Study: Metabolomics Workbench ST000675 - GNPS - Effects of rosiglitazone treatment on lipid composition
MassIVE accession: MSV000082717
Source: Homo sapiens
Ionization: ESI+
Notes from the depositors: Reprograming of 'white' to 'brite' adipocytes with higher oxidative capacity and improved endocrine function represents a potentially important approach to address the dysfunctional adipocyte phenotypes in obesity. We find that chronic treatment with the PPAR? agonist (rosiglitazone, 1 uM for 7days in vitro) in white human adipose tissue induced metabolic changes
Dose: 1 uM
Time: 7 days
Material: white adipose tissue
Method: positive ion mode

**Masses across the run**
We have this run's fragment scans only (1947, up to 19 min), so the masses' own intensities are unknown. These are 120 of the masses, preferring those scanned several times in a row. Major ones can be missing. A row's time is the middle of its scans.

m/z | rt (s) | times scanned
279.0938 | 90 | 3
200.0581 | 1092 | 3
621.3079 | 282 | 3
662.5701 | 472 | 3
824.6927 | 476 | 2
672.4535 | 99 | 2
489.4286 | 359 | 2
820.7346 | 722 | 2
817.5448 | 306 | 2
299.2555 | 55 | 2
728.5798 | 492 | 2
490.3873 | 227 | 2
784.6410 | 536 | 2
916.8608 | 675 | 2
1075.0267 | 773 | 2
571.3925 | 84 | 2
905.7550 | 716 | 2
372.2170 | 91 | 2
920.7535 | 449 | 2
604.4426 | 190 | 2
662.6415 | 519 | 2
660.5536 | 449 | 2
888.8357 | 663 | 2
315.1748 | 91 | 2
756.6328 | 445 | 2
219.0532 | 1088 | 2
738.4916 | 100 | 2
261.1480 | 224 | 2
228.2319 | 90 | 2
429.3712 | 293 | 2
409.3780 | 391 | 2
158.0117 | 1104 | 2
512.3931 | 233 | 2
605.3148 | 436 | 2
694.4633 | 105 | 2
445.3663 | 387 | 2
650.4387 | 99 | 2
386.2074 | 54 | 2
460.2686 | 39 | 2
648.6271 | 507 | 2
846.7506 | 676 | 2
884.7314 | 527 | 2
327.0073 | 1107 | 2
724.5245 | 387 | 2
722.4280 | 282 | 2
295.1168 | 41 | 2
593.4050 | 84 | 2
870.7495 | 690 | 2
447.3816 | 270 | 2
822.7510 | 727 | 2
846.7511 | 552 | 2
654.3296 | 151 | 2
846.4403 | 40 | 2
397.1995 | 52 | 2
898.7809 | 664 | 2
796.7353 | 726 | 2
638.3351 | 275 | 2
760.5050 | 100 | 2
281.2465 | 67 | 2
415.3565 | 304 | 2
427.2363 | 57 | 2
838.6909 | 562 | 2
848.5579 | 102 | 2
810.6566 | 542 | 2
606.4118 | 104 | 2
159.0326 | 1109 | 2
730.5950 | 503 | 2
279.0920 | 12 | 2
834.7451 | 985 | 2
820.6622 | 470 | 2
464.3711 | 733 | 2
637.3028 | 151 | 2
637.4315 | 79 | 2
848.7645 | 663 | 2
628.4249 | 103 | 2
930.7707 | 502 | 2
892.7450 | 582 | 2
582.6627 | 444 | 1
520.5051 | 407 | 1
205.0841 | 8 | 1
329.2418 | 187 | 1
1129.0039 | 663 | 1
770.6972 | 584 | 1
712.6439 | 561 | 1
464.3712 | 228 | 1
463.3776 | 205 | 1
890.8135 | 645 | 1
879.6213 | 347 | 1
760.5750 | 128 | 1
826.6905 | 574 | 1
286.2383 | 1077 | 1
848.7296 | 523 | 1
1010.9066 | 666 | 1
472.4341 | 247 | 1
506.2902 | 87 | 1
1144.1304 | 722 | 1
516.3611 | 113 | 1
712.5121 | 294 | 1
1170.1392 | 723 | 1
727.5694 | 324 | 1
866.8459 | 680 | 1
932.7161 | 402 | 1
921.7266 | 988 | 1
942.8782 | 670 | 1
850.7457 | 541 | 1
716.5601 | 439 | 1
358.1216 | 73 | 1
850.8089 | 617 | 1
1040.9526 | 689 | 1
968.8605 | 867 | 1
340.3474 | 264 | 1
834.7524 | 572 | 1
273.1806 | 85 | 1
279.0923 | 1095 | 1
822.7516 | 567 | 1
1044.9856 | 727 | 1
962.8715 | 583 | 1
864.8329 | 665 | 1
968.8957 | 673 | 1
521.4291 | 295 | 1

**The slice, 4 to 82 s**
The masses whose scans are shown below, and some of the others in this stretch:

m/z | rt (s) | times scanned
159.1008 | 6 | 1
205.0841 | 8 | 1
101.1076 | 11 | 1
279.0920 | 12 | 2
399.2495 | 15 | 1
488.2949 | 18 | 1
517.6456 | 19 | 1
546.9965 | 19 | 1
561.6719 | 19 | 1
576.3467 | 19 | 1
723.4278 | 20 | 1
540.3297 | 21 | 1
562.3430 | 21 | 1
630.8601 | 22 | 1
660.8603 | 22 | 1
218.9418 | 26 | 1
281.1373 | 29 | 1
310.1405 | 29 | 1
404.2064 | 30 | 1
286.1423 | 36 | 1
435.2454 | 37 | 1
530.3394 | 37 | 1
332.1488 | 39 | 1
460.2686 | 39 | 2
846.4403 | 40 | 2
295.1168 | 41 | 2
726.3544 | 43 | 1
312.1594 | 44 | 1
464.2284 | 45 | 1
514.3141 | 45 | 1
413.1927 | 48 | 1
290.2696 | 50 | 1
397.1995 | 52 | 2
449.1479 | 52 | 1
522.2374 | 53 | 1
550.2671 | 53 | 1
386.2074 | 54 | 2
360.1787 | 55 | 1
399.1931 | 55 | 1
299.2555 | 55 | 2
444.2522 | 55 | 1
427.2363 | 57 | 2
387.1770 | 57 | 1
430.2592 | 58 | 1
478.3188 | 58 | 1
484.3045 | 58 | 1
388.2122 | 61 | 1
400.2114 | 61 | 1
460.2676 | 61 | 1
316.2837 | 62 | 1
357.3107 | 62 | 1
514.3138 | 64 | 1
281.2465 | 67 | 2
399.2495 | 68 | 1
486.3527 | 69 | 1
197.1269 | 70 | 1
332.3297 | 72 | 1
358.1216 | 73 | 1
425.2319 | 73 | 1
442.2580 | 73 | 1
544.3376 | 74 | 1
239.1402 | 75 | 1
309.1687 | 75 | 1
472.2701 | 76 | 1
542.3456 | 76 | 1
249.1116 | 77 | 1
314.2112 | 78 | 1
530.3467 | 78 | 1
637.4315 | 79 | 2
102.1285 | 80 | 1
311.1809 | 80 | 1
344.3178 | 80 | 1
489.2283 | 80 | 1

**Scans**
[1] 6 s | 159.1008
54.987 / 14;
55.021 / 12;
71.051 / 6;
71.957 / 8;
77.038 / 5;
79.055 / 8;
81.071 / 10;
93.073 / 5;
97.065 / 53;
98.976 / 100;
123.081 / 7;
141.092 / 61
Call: Likely formula C8H14O3 ([M+H]+, ion C8H15O3+).

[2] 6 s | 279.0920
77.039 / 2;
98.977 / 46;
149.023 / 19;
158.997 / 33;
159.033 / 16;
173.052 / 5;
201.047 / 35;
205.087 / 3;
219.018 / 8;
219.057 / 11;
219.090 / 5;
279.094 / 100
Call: The ion is C18H16OP+.

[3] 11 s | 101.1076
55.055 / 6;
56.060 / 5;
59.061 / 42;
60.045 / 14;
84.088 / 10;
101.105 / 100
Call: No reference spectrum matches. No formula scored well. Neutral losses: C3H6 to 59.061. By mass alone: 59.061 C2H7N2+, 55.055 C4H7+.

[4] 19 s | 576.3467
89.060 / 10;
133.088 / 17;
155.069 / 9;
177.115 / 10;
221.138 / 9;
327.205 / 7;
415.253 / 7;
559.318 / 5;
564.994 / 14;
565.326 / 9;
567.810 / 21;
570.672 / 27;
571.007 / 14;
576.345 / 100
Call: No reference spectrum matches. No formula scored well. By mass alone: 89.060 C4H9O2+. Possible markers: 89.060 (polyethylene glycol unit).

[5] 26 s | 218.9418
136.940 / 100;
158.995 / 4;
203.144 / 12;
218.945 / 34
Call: Likely inorganic or metal-containing ion.

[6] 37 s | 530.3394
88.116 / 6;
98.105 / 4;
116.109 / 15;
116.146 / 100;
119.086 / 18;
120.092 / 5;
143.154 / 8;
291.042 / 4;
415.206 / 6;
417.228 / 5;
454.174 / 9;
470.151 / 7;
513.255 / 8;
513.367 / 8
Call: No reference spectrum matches. No formula scored well. By mass alone: 143.154 C8H19N2+, 119.086 C9H11+.

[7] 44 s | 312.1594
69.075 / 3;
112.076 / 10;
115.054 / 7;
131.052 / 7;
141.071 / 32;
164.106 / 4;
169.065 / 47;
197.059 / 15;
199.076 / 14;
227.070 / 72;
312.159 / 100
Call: The ion is C19H22NO3+. Class: Benzodioxoles.
Assigned peaks: 312.159: C19H22NO3+ precursor; 227.070: C14H11O3+; 199.076: C13H11O2+; 197.059: C13H9O2+; 169.065: C12H9O+; 141.071: C11H9+; 115.054: C9H7+; 112.076: C6H10NO+

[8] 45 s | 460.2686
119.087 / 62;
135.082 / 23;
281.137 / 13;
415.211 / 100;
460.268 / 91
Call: Ion formula probably C26H38NO6+.
Assigned peaks: 460.268: C26H38NO6+ precursor; 415.211: C24H31O6+; 281.137: C15H21O5+; 135.082: C9H11O+; 119.087: C9H11+

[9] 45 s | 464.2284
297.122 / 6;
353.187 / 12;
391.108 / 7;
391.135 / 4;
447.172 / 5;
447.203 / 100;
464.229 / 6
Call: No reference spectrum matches. Ranked ion formulas (unconfirmed): C25H35KN3O3+, score 0.72. The first would be C25H35N3O3 as [M+K]+. Under C25H35KN3O3+: assigned product ions: 447.203 C25H32KN2O3+, 297.122 C17H17N2O3+. Neutral losses: NH3 to 447.203.

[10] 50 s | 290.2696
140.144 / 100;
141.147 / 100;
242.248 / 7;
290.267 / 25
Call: Ion formula probably C16H36NO3+.

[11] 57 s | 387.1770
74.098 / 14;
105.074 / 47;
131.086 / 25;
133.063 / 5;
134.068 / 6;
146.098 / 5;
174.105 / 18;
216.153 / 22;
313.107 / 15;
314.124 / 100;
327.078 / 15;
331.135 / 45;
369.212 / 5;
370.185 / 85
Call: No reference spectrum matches. No formula scored well. By mass alone: 146.098 C10H12N+, 131.086 C10H11+, 74.098 C4H12N+.

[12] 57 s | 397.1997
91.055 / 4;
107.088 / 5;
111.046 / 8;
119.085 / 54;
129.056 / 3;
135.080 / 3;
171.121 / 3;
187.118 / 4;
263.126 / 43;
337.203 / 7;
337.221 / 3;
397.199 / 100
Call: The ion is C24H29O5+.
Assigned peaks: 397.199: C24H29O5+ precursor; 263.126: C15H19O4+; 135.080: C9H11O+; 129.056: C6H9O3+; 119.085: C9H11+; 91.055: C7H7+
Possible structures for C24H30O6 [M+H-H2O]+ (probability): Dimethyldibenzylidene sorbitol, Cc1ccc(C2OC3COC(c4ccc(C)c(C)c4)OC3C(C(O)CO)O2)cc1C (21%); Cc1ccc(C)c(C2OC3COC(c4cc(C)ccc4C)OC3C(C(O)CO)O2)c1 (4%); something else (75%)

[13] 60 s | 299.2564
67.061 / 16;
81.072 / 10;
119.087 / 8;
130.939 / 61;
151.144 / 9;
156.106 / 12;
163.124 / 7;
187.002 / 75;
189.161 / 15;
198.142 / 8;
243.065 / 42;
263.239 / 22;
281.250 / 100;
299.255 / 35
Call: The ion is C18H35O3+. This scan alone may not settle the call.

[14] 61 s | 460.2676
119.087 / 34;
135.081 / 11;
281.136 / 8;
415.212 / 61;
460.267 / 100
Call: Ion formula probably C26H38NO6+.
Assigned peaks: 460.267: C26H38NO6+ precursor; 415.212: C24H31O6+; 135.081: C9H11O+; 119.087: C9H11+

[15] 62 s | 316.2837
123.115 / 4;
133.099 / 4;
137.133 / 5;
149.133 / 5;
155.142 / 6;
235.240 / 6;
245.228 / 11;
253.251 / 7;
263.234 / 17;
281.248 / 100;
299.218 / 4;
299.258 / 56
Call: Likely formula C18H34O3 ([M+NH4]+, ion C18H38NO3+). Class: Fatty Acyls.
Assigned peaks: 299.258: C18H35O3+; 281.248: C18H33O2+; 245.228: C18H29+; 155.142: C10H19O+; 149.133: C11H17+; 137.133: C10H17+
Possible structures for C18H34O3 [M+NH4]+ (probability): 10-Oxooctadecanoic acid, CCCCCCCCC(=O)CCCCCCCCC(=O)O (19%); FA 18:1+1O, CCCCCCCCC1OC1CCCCCCCC(=O)O (13%); 9-Oxooctadecanoic acid, CCCCCCCCCC(=O)CCCCCCCC(=O)O (10%); 8-oxo-octadecanoic acid, CCCCCCCCCCC(=O)CCCCCCC(=O)O (3%); 12-Oxooctadecanoic acid, CCCCCCC(=O)CCCCCCCCCCC(=O)O (3%); something else (52%)

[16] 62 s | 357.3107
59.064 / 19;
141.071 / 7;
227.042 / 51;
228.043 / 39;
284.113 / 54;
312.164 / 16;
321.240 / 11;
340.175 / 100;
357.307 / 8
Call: Ion formula probably C20H41N2O3+. This ion alone may not settle the call. Some main peaks are unassigned, so the spectrum may be mixed.

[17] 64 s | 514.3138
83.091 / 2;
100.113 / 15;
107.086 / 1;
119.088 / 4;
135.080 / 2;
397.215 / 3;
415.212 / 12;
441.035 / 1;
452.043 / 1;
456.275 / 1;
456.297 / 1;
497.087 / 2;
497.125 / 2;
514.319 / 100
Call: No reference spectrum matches. No formula scored well. By mass alone: 107.086 C8H11+, 100.113 C6H14N+.

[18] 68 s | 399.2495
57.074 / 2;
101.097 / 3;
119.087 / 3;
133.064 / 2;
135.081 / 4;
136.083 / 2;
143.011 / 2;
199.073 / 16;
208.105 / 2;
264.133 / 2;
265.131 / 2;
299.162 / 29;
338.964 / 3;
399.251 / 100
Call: Tentative: Tri(butoxyethyl)phosphate (C18H39O7P, [M+H]+), C(CC)COCCOP(=O)(OCCOCCCC)OCCOCCCC, or a close isomer. The spectrum does not separate it from CCCCOC(C)OP(=O)(OC(C)OCCCC)OC(C)OCCCC. Belongs to Organic acids and derivatives / Organic phosphoric acids and derivatives.
Assigned peaks: 399.251: C18H40O7P+ precursor; 299.162: C12H28O6P+; 199.073: C6H16O5P+; 143.011: C2H8O5P+; 101.097: C6H13O+

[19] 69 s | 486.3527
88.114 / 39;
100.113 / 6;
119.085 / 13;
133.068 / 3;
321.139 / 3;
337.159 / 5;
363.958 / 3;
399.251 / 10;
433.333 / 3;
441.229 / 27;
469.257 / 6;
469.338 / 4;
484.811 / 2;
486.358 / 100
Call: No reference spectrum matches. No formula scored well. By mass alone: 119.085 C9H11+, 100.113 C6H14N+.

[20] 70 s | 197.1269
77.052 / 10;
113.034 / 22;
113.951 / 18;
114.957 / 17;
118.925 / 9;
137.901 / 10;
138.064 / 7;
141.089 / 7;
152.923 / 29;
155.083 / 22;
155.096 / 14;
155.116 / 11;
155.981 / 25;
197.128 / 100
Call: Ion formula probably C10H17N2O2+. This spectrum alone may not be enough to confirm it.

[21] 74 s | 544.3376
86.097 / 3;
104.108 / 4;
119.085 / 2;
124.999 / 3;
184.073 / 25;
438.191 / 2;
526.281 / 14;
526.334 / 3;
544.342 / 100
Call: Lipid: LPC 20:4 (C28H50NO7P, [M+H]+). The chain is known only by its carbons and double bonds.
Assigned peaks: 544.342: C28H51NO7P+ precursor; 526.334: C28H49NO6P+; 184.073: C5H15NO4P+; 124.999: C2H6O4P+; 119.085: C9H11+; 104.108: C5H14NO+; 86.097: C5H12N+

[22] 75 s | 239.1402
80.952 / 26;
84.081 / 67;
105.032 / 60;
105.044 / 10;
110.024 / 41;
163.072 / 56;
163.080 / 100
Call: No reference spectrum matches. No formula scored well. By mass alone: 110.024 C5H4NO2+, 84.081 C5H10N+. Possible markers: 84.081 (lysine or pipecolate immonium).

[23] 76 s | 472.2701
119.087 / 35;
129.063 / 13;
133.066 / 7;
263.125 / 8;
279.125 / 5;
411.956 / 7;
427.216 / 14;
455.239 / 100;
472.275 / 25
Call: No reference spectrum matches. No formula scored well. Neutral losses: C2H7N to 427.216. By mass alone: 119.087 C9H11+.

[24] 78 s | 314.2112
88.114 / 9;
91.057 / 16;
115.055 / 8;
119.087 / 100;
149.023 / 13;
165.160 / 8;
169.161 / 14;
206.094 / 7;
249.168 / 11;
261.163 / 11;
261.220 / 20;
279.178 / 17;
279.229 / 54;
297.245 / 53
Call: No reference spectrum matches. No formula scored well. By mass alone: 119.087 C9H11+, 115.055 C9H7+.

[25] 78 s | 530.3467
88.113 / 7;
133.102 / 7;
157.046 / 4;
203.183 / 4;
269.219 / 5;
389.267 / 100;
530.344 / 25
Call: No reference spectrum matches. No formula scored well. By mass alone: 133.102 C10H13+, 88.113 C5H14N+.

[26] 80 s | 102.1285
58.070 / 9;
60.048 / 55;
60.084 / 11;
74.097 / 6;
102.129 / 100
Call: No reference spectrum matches. No formula scored well. Neutral losses: C2H4 to 74.097. By mass alone: 74.097 C4H12N+.

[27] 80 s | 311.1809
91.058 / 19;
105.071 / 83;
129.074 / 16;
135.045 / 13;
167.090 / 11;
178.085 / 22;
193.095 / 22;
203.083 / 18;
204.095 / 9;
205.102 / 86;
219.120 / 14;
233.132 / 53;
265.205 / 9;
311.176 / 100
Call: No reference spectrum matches. Ranked ion formulas (unconfirmed): C21H27S+, score 0.13. By mass alone: 105.071 C8H9+.

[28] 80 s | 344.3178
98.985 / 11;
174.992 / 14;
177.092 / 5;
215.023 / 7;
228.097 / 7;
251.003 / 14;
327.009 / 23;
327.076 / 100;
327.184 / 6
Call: Ion formula probably C20H42NO3+. Some main peaks are unassigned, so the spectrum may be mixed.

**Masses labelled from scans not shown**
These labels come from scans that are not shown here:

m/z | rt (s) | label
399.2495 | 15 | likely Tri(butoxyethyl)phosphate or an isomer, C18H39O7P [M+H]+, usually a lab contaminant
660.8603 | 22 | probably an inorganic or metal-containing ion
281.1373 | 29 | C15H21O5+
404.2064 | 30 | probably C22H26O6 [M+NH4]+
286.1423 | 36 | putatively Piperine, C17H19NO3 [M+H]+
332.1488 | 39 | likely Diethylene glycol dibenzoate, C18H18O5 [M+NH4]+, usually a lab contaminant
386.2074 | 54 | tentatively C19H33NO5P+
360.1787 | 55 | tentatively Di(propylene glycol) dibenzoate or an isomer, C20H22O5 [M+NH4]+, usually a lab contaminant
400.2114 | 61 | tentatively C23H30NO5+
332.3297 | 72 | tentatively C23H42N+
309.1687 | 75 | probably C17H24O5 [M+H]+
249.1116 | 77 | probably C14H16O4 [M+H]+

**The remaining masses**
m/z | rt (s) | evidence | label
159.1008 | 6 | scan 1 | probably C8H14O3 [M+H]+
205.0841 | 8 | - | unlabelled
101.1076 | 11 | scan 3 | unlabelled
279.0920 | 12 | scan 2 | probably C18H16OP+
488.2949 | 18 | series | probably an ethoxylated polymer, in a series 44.026 Da apart in neutral mass
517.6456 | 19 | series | probably an ethoxylated polymer, in a series 44.026 Da apart in neutral mass
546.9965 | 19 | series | probably an ethoxylated polymer, in a series 44.026 Da apart in neutral mass
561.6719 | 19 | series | probably an ethoxylated polymer, in a series 44.026 Da apart in neutral mass
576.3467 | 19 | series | probably an ethoxylated polymer, in a series 44.026 Da apart in neutral mass
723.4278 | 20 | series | probably an ethoxylated polymer, in a series 44.026 Da apart in neutral mass
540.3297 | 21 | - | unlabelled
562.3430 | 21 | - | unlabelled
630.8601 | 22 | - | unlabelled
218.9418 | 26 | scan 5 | probably an inorganic or metal-containing ion
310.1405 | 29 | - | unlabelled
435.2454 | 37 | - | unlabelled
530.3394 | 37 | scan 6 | unlabelled
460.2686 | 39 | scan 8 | tentatively C26H38NO6+
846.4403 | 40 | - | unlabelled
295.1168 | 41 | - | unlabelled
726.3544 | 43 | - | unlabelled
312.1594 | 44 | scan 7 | C19H22NO3+
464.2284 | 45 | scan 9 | unlabelled
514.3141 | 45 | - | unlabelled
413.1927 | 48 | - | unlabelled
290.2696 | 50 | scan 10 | tentatively C16H36NO3+
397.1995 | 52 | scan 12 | C24H29O5+
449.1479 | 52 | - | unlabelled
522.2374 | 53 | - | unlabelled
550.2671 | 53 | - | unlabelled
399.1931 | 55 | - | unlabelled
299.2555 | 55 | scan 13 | probably C18H35O3+
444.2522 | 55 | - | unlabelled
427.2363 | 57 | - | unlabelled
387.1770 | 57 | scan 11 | unlabelled
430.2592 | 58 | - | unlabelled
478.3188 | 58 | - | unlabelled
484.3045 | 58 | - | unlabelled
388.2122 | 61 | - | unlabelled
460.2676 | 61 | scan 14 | tentatively C26H38NO6+
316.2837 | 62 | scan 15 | probably C18H34O3 [M+NH4]+
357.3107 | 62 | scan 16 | tentatively C20H41N2O3+ (the spectrum may be mixed)
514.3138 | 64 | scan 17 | unlabelled
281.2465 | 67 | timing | probably [M+H-H2O]+ of the molecule that gives 316.2837 (C18H34O3)
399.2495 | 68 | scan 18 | tentatively Tri(butoxyethyl)phosphate or an isomer, C18H39O7P [M+H]+, usually a lab contaminant
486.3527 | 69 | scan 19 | unlabelled
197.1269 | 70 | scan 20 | tentatively C10H17N2O2+
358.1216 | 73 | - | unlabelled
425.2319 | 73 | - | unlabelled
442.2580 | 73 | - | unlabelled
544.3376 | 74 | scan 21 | LPC 20:4, C28H50NO7P [M+H]+
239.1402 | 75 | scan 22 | unlabelled
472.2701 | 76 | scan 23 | unlabelled
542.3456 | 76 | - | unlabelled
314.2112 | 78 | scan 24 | unlabelled
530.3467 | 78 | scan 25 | unlabelled
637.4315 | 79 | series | probably an ethoxylated polymer, in a series 44.026 Da apart in neutral mass
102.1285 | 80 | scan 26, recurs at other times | unlabelled (perhaps background, or a peak's tail)
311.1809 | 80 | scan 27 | unlabelled
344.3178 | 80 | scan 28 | tentatively C20H42NO3+ (the spectrum may be mixed)
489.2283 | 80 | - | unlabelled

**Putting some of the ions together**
- At 62 s, 2 masses probably come from one molecule, C18H34O3: 316.2837 [M+NH4]+ and 281.2465 [M+H-H2O]+.